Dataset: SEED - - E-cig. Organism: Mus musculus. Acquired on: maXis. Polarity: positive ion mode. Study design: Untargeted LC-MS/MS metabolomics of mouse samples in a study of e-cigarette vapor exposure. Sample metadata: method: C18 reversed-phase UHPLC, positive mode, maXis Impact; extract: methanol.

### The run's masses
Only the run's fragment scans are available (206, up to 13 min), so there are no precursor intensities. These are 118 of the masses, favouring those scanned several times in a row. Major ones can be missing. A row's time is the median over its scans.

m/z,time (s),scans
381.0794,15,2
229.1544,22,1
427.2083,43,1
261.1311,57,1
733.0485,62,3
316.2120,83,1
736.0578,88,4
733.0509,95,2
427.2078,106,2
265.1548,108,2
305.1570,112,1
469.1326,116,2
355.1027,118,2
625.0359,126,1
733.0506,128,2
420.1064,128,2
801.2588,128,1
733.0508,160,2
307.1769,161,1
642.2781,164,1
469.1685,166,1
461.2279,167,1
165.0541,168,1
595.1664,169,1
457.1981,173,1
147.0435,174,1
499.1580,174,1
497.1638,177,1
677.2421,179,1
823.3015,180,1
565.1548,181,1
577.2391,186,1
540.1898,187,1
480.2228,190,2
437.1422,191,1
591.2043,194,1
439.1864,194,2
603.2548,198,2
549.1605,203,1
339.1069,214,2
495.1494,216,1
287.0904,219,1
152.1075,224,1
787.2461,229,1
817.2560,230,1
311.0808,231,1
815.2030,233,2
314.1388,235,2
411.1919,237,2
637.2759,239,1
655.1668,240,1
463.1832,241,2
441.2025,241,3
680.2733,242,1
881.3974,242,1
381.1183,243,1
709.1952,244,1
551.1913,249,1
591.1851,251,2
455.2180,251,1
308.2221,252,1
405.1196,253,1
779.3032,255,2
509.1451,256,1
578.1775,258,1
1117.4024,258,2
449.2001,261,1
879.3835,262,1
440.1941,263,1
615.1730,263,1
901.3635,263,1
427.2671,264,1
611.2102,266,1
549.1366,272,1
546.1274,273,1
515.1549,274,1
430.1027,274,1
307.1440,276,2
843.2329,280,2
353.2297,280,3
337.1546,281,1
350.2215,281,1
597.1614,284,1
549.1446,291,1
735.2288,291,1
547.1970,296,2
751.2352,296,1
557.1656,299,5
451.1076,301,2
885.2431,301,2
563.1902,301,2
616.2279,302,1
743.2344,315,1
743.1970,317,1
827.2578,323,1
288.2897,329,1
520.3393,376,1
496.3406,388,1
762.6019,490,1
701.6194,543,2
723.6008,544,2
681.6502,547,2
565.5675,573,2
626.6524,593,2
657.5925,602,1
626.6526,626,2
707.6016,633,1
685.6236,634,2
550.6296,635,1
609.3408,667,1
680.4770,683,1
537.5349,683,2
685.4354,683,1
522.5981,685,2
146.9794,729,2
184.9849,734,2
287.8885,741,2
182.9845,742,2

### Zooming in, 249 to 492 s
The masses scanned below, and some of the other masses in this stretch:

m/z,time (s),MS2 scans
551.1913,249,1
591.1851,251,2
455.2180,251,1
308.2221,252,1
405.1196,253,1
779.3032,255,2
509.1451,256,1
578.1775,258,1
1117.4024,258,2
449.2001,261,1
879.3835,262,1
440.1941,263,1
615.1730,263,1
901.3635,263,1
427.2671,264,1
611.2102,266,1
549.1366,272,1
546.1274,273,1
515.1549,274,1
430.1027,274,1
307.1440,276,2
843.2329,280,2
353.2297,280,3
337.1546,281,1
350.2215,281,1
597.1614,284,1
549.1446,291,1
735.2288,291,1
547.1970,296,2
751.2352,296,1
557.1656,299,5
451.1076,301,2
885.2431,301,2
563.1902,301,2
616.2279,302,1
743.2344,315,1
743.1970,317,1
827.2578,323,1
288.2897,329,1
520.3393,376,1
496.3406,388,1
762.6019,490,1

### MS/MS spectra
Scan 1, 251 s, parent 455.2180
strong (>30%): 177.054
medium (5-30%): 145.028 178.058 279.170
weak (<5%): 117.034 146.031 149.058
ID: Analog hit: Diferuloyl putrescine | COc1cc(C=CC(=O)NCCCCNC(=O)C=Cc2ccc(O)c(OC)c2)ccc1O | [M+H]+ | delta +14.0157 | +CH2. 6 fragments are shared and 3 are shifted. So [M+H]+ of C25H30N2O6. Suggests one more CH2 (methylated form or homolog). Treat the relationship as a lead only.
Annotated peaks:
117.034 C8H5O+
145.028 C9H5O2+
149.058 C9H9O2+
177.054 C10H9O3+
279.170 C15H23N2O3+ loss of C10H8O3

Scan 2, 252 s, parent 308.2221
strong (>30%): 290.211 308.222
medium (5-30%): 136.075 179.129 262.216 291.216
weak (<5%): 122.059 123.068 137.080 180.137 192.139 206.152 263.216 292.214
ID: C18H30NO3+; most likely C18H29NO3 as [M+H]+. No structure assigned. Class: Pyridines and derivatives.
Annotated peaks:
122.059 C7H8NO+ loss of C11H22O2
136.075 C8H10NO+ loss of C10H20O2
192.139 C12H18NO+ loss of C6H12O2
262.216 C17H28NO+ loss of CH2O2
290.211 C18H28NO2+ loss of H2O
308.222 C18H30NO3+ precursor

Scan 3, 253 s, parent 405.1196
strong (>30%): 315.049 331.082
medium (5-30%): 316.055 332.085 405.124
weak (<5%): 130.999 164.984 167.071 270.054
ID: C20H21O9+; most likely C20H20O9 as [M+H]+. No structure assigned. Class: Flavonoids.
Annotated peaks:
315.049 C16H11O7+ loss of C4H10O2
331.082 C17H15O7+ loss of C3H6O2

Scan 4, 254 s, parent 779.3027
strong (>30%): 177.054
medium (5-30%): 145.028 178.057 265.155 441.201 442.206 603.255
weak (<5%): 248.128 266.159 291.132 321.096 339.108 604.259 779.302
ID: C40H47N2O14+; most likely C40H46N2O14 as [M+H]+. No structure assigned. Class: Cinnamic acids and derivatives.
Annotated peaks:
145.028 C9H5O2+
177.054 C10H9O3+
265.155 C14H21N2O3+
779.302 C40H47N2O14+ precursor

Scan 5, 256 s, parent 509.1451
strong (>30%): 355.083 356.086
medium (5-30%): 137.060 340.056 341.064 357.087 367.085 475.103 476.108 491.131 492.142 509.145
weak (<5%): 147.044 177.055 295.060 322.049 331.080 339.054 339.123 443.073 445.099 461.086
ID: C27H25O10+; most likely C27H24O10 as [M+H]+. No structure assigned.
Possible structures for C27H24O10 [M+H]+ (probability):
COc1cc(C2c3c(cc(OC)c(O)c3OC)-c3oc4cc(O)cc(O)c4c(=O)c3C2CO)ccc1O, p=14%
not listed, p=86%
Annotated peaks:
137.060 C8H9O2+
147.044 C9H7O2+
295.060 C17H11O5+
341.064 C18H13O7+ loss of C9H12O3
355.083 C19H15O7+ loss of C8H10O3
461.086 C25H17O9+
475.103 C26H19O9+
491.131 C27H23O9+ loss of H2O
509.145 C27H25O10+ precursor

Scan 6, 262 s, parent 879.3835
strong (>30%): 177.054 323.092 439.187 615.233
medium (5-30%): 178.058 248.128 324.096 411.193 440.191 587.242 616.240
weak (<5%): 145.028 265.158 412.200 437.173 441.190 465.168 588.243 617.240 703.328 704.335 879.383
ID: C48H55N4O12+; most likely C48H54N4O12 as [M+H]+. No structure assigned.
Annotated peaks:
145.028 C9H5O2+
177.054 C10H9O3+
248.128 C14H18NO3+
412.200 C26H26N3O2+
879.383 C48H55N4O12+ precursor

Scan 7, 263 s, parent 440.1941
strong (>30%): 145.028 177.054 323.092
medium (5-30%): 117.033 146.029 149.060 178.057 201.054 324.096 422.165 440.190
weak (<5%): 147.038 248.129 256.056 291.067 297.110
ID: Reads as metal adduct ion.

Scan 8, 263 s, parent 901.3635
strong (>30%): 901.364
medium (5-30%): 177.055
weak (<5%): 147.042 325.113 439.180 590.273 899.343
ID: Appears at about the same time as scan 6, and together they fit one molecule, C48H54N4O12, as [M+H]+ there and [M+Na]+ here. The ion is then C48H54N4NaO12+.
Annotated peaks:
177.055 C10H9O3+
901.364 C48H54N4NaO12+ precursor

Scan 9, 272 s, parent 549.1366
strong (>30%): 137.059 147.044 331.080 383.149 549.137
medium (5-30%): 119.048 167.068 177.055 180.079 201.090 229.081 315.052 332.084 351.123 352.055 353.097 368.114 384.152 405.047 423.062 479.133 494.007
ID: Ranked ion formulas (unconfirmed): C16H31N4O13P2+ 0.11.

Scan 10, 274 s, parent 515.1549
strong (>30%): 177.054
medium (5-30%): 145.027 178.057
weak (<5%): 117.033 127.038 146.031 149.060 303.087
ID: C26H27O11+; most likely C26H26O11 as [M+H]+. No structure assigned.
Possible structures for C26H28O12 [M+H-H2O]+ (probability):
COc1cc(C=CC(=O)OC2C(O)C(O)C(O)C(OC(=O)C=Cc3ccc(O)c(OC)c3)C2O)ccc1O, p=9%
COc1cc(C=CC(=O)OC2C(O)C(O)C(OC(=O)C=Cc3ccc(O)c(OC)c3)C(O)C2O)ccc1O, p=6%
not listed, p=85%
Annotated peaks:
145.027 C9H5O2+
177.054 C10H9O3+

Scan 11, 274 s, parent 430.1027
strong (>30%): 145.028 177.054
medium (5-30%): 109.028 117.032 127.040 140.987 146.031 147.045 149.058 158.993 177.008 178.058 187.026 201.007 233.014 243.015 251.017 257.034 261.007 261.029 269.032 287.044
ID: No annotation.

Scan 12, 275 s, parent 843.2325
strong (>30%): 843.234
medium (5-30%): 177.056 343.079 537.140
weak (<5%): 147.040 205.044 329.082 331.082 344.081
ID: [M+Na]+ of C38H44O20: Smiglaside C (Not validated), COc1cc(C=CC(=O)OCC2OC(CO)(OC3OC(COC(C)=O)C(OC(C)=O)C(O)C3OC(C)=O)C(OC(=O)C=Cc3ccc(O)c(OC)c3)C2O)ccc1O, or an isomer much like it. Class: Carboxylic acids and derivatives.
Possible structures for C38H44O20 [M+Na]+ (probability):
Smiglaside C (Not validated), COc1cc(C=CC(=O)OCC2OC(CO)(OC3OC(COC(C)=O)C(OC(C)=O)C(O)C3OC(C)=O)C(OC(=O)C=Cc3ccc(O)c(OC)c3)C2O)ccc1O, p=41%
COc1cc(C=CC(=O)OCC2OC(COC(C)=O)(OC3OC(COC(C)=O)C(O)C(O)C3OC(C)=O)C(OC(=O)C=Cc3ccc(O)c(OC)c3)C2O)ccc1O, p=4%
not listed, p=55%
Annotated peaks:
177.056 C10H9O3+
331.082 C17H15O7+
843.234 C38H44NaO20+ precursor

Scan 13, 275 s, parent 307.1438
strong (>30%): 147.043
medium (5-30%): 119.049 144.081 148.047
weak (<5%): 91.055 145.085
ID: Tentatively O=C(C=Cc1ccc(O)cc1)NCCc1c[nH]c2ccccc12 (C19H18N2O2, [M+H]+).
Possible structures for C19H18N2O2 [M+H]+ (probability):
O=C(C=Cc1ccc(O)cc1)NCCc1c[nH]c2ccccc12, p=57%
O=C(C=Cc1ccc(O)cc1)NCCc1cc2ccccc2[nH]1, p=3%
not listed, p=40%
Annotated peaks:
119.049 C8H7O+ loss of C11H12N2O
144.081 C10H10N+ loss of C9H9NO2
147.043 C9H7O2+ loss of C10H12N2

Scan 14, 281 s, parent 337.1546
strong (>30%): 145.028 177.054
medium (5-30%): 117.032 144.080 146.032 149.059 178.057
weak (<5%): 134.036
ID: Likely COc1cc(C=CC(=O)NCCc2c[nH]c3ccccc23)ccc1O (C20H20N2O3, [M+H]+).
Possible structures for C20H20N2O3 [M+H]+ (probability):
COc1cc(C=CC(=O)NCCc2c[nH]c3ccccc23)ccc1O, p=75%
not listed, p=25%
Annotated peaks:
117.032 C8H5O+
144.080 C10H10N+ loss of C10H11NO3
145.028 C9H5O2+ loss of C11H16N2O
149.059 C9H9O2+ loss of C11H12N2O
177.054 C10H9O3+ feruloyl acylium

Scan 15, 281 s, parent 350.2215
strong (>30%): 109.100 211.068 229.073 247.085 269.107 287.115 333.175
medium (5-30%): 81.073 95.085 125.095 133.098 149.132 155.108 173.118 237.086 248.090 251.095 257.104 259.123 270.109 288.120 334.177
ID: Fragments with one fitting formula: 95.085 C7H11+.

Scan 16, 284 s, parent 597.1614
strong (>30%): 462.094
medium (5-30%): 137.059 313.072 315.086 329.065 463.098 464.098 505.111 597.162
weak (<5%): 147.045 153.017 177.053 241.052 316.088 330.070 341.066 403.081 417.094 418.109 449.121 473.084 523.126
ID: Best ion formula, uncertain: C30H29O13+.
Annotated peaks:
137.059 C8H9O2+
313.072 C17H13O6+
315.086 C17H15O6+
329.065 C17H13O7+
341.066 C18H13O7+
449.121 C25H21O8+ loss of C5H8O5
505.111 C27H21O10+ loss of C3H8O3
597.162 C30H29O13+ precursor

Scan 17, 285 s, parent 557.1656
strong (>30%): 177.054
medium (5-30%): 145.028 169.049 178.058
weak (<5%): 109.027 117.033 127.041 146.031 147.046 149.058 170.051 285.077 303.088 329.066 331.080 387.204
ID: The ion is C28H29O12+. Class: Cinnamic acids and derivatives.
Annotated peaks:
145.028 C9H5O2+
169.049 C8H9O4+
177.054 C10H9O3+

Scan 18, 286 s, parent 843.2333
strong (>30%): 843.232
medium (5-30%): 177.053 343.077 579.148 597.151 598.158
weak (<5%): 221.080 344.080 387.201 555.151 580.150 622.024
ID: Tentatively COc1cc(C=CC(=O)OCC2OC(COC(C)=O)(OC3OC(COC(C)=O)C(O)C(O)C3OC(C)=O)C(OC(=O)C=Cc3ccc(O)c(OC)c3)C2O)ccc1O or a related isomer (C38H44O20, [M+Na]+). Class: Carboxylic acids and derivatives.
Possible structures for C38H44O20 [M+Na]+ (probability):
COc1cc(C=CC(=O)OCC2OC(COC(C)=O)(OC3OC(COC(C)=O)C(O)C(O)C3OC(C)=O)C(OC(=O)C=Cc3ccc(O)c(OC)c3)C2O)ccc1O, p=8%
COc1cc(C=CC(=O)OCC2OC(CO)(OC3OC(COC(C)=O)C(O)C(O)C3OC(C)=O)C(OC(=O)C=Cc3ccc(O)c(OC)c3)C2OC(C)=O)ccc1O (in silico), p=6%
COc1cc(C=CC(=O)OCC2OC(CO)(OC3OC(COC(C)=O)C(O)C(OC(C)=O)C3O)C(OC(=O)C=Cc3ccc(O)c(OC)c3)C2OC(C)=O)ccc1O (in silico), p=3%
not listed, p=83%
Annotated peaks:
221.080 C12H13O4+
843.232 C38H44NaO20+ precursor

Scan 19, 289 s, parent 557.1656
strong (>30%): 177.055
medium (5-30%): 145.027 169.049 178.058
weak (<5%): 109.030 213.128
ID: The ion is C28H29O12+. Class: Cinnamic acids and derivatives.
Annotated peaks:
145.027 C9H5O2+
169.049 C8H9O4+
177.055 C10H9O3+

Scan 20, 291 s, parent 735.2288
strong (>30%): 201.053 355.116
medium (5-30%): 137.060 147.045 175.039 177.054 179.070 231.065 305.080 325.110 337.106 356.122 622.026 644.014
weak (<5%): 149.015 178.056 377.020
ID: Best ion formula, uncertain: C38H39O15+.
Annotated peaks:
137.060 C8H9O2+
147.045 C9H7O2+
175.039 C10H7O3+
177.054 C10H9O3+
179.070 C10H11O3+
201.053 C12H9O3+
231.065 C13H11O4+
305.080 C19H13O4+
325.110 C12H21O10+
337.106 C20H17O5+
355.116 C20H19O6+

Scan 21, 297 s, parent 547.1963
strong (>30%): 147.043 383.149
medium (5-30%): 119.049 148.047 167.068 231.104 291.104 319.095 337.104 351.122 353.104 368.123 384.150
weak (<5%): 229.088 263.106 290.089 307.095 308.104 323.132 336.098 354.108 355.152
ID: C31H31O9+; most likely C31H30O9 as [M+H]+. No structure assigned.
Annotated peaks:
119.049 C8H7O+
147.043 C9H7O2+
319.095 C20H15O4+
337.104 C20H17O5+
351.122 C21H19O5+ loss of C10H12O4
353.104 C20H17O6+ loss of C11H14O3
383.149 C22H23O6+ loss of C9H8O3

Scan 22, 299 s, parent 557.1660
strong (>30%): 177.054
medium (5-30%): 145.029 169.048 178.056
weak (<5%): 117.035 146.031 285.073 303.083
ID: The ion is C28H29O12+. Class: Cinnamic acids and derivatives.
Annotated peaks:
145.029 C9H5O2+
177.054 C10H9O3+

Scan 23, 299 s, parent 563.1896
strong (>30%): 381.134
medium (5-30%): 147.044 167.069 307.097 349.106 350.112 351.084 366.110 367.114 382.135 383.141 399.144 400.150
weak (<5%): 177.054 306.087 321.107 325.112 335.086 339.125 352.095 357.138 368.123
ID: The ion is C31H31O10+.
Annotated peaks:
147.044 C9H7O2+
167.069 C9H11O3+
307.097 C19H15O4+
339.125 C20H19O5+
349.106 C21H17O5+
351.084 C20H15O6+
381.134 C22H21O6+ loss of C9H10O4
399.144 C22H23O7+ loss of C9H8O3

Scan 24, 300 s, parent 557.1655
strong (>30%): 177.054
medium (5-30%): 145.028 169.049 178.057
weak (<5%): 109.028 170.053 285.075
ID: The ion is C28H29O12+. Class: Cinnamic acids and derivatives.
Annotated peaks:
145.028 C9H5O2+
169.049 C8H9O4+
177.054 C10H9O3+

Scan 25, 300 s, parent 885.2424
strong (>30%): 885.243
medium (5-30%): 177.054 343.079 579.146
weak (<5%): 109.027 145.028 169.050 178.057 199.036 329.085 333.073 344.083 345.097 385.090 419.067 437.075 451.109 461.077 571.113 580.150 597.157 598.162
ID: [M+Na]+ of C40H46O21: COc1cc(C=CC(=O)OCC2OC(COC(C)=O)(OC3OC(COC(C)=O)C(OC(C)=O)C(O)C3OC(C)=O)C(OC(=O)C=Cc3ccc(O)c(OC)c3)C2O)ccc1O, or an isomer much like it. Class: Carboxylic acids and derivatives.
Possible structures for C40H46O21 [M+Na]+ (probability):
COc1cc(C=CC(=O)OCC2OC(COC(C)=O)(OC3OC(COC(C)=O)C(OC(C)=O)C(O)C3OC(C)=O)C(OC(=O)C=Cc3ccc(O)c(OC)c3)C2O)ccc1O, p=17%
COc1cc(C=CC(=O)OCC2OC(COC(C)=O)(OC3OC(COC(C)=O)C(O)C(OC(C)=O)C3OC(C)=O)C(OC(=O)C=Cc3ccc(O)c(OC)c3)C2O)ccc1O, p=10%
COc1cc(C=CC(=O)OCC2OC(COC(C)=O)(OC3OC(COC(C)=O)C(OC(C)=O)C(OC(C)=O)C3O)C(OC(=O)C=Cc3ccc(O)c(OC)c3)C2O)ccc1O, p=6%
COc1cc(C=CC(=O)OCC2OC(CO)(OC3OC(COC(C)=O)C(OC(C)=O)C(O)C3OC(C)=O)C(OC(=O)C=Cc3ccc(OC(C)=O)c(OC)c3)C2O)ccc1O (in silico), p=4%
not listed, p=63%
Annotated peaks:
145.028 C9H5O2+
169.050 C8H9O4+
177.054 C10H9O3+
199.036 C10H8NaO3+
345.097 C18H17O7+
885.243 C40H46NaO21+ precursor

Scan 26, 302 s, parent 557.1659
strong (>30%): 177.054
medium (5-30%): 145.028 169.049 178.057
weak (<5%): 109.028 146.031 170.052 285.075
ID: The ion is C28H29O12+.
Annotated peaks:
145.028 C9H5O2+
169.049 C8H9O4+
177.054 C10H9O3+

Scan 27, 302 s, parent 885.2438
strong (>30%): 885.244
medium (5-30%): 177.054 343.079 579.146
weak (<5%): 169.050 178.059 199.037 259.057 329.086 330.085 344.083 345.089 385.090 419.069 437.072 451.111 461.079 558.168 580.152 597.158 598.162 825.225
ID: [M+Na]+ of C40H46O21: COc1cc(C=CC(=O)OCC2OC(COC(C)=O)(OC3OC(COC(C)=O)C(OC(C)=O)C(O)C3OC(C)=O)C(OC(=O)C=Cc3ccc(O)c(OC)c3)C2O)ccc1O, or an isomer much like it. Class: Carboxylic acids and derivatives.
Possible structures for C40H46O21 [M+Na]+ (probability):
COc1cc(C=CC(=O)OCC2OC(COC(C)=O)(OC3OC(COC(C)=O)C(OC(C)=O)C(O)C3OC(C)=O)C(OC(=O)C=Cc3ccc(O)c(OC)c3)C2O)ccc1O, p=17%
COc1cc(C=CC(=O)OCC2OC(COC(C)=O)(OC3OC(COC(C)=O)C(O)C(OC(C)=O)C3OC(C)=O)C(OC(=O)C=Cc3ccc(O)c(OC)c3)C2O)ccc1O, p=10%
COc1cc(C=CC(=O)OCC2OC(COC(C)=O)(OC3OC(COC(C)=O)C(OC(C)=O)C(OC(C)=O)C3O)C(OC(=O)C=Cc3ccc(O)c(OC)c3)C2O)ccc1O, p=6%
COc1cc(C=CC(=O)OCC2OC(CO)(OC3OC(COC(C)=O)C(OC(C)=O)C(O)C3OC(C)=O)C(OC(=O)C=Cc3ccc(OC(C)=O)c(OC)c3)C2O)ccc1O (in silico), p=4%
not listed, p=63%
Annotated peaks:
169.050 C8H9O4+
177.054 C10H9O3+
885.244 C40H46NaO21+ precursor

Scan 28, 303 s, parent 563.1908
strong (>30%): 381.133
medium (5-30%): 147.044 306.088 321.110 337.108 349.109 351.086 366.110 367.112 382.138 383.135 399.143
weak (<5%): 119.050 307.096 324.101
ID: The ion is C31H31O10+.
Annotated peaks:
119.050 C8H7O+
147.044 C9H7O2+
307.096 C19H15O4+
321.110 C20H17O4+
337.108 C20H17O5+
349.109 C21H17O5+
351.086 C20H15O6+
381.133 C22H21O6+ loss of C9H10O4
399.143 C22H23O7+ loss of C9H8O3

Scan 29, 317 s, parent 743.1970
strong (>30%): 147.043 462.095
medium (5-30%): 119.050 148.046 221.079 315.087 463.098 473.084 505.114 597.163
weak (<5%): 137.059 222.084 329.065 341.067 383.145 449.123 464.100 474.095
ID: Best ion formula, uncertain: C39H35O15+.
Annotated peaks:
119.050 C8H7O+
147.043 C9H7O2+
221.079 C12H13O4+
315.087 C17H15O6+
473.084 C26H17O9+
597.163 C30H29O13+ loss of C9H6O2

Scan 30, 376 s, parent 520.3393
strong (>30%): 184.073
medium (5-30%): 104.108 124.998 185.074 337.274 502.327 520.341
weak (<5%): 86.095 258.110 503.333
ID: Lipid: LPC 18:2 (C26H50NO7P, [M+H]+). The chain is known only by its carbons and double bonds.
Annotated peaks:
104.108 C5H14NO+
184.073 C5H15NO4P+
337.274 C21H37O3+ loss of C5H14NO4P
502.327 C26H49NO6P+ loss of H2O
520.341 C26H51NO7P+ precursor

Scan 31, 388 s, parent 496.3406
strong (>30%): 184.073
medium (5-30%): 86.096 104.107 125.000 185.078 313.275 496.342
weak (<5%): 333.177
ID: lysophosphatidylcholine; LPC 16:0; C24H50NO7P; [M+H]+. Branching and the place of the chain on the backbone are not determined.
Annotated peaks:
86.096 C5H12N+
104.107 C5H14NO+
125.000 C2H6O4P+
184.073 C5H15NO4P+
313.275 C19H37O3+ loss of C5H14NO4P
496.342 C24H51NO7P+ precursor

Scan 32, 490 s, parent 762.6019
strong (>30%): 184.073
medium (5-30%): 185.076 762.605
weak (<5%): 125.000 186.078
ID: C42H85NO8P+; most likely C42H84NO8P as [M+H]+. No structure assigned. Class: Glycerophospholipids.
Annotated peaks:
184.073 C5H15NO4P+
762.605 C42H85NO8P+ precursor

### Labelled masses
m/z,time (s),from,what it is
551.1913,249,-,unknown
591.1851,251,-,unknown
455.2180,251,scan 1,probably C25H30N2O6 [M+H]+
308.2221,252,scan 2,probably C18H29NO3 [M+H]+
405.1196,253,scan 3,probably C20H20O9 [M+H]+
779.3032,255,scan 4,probably C40H46N2O14 [M+H]+
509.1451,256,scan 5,probably C27H24O10 [M+H]+
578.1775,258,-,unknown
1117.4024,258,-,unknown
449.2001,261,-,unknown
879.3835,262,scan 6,probably C48H54N4O12 [M+H]+
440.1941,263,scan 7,probably a metal adduct ion
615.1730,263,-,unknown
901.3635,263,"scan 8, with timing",probably [M+Na]+ of the molecule that gives 879.3835 (C48H54N4O12)
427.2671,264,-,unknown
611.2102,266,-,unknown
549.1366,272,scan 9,unknown
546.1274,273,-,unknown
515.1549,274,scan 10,probably C26H26O11 [M+H]+
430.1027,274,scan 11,unknown
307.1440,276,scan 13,"tentatively O=C(C=Cc1ccc(O)cc1)NCCc1c[nH]c2ccccc12, C19H18N2O2 [M+H]+"
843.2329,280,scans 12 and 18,"Smiglaside C (Not validated) or an isomer, C38H44O20 [M+Na]+"
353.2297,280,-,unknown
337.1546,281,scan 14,"likely COc1cc(C=CC(=O)NCCc2c[nH]c3ccccc23)ccc1O, C20H20N2O3 [M+H]+"
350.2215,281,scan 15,unknown
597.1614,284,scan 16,tentatively C30H29O13+
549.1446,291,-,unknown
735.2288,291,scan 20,tentatively C38H39O15+
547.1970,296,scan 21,probably C31H30O9 [M+H]+
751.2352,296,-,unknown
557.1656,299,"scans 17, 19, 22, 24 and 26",C28H29O12+
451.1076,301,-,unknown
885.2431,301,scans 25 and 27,"COc1cc(C=CC(=O)OCC2OC(COC(C)=O)(OC3OC(COC(C)=O)C(OC(C)=O)C(O)C3OC(C)=O)C(OC(=O)C=Cc3ccc(O)c(OC)c3)C2O)ccc1O or an isomer, C40H46O21 [M+Na]+"
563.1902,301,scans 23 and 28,C31H31O10+
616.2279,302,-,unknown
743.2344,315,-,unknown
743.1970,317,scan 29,tentatively C39H35O15+
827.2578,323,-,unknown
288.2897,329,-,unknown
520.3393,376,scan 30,"LPC 18:2, C26H50NO7P [M+H]+"
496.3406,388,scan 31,"LPC 16:0, C24H50NO7P [M+H]+"
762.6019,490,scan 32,probably C42H84NO8P [M+H]+

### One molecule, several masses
- At 262 s, 2 masses probably come from one molecule, C48H54N4O12: 879.3835 [M+H]+ and 901.3635 [M+Na]+.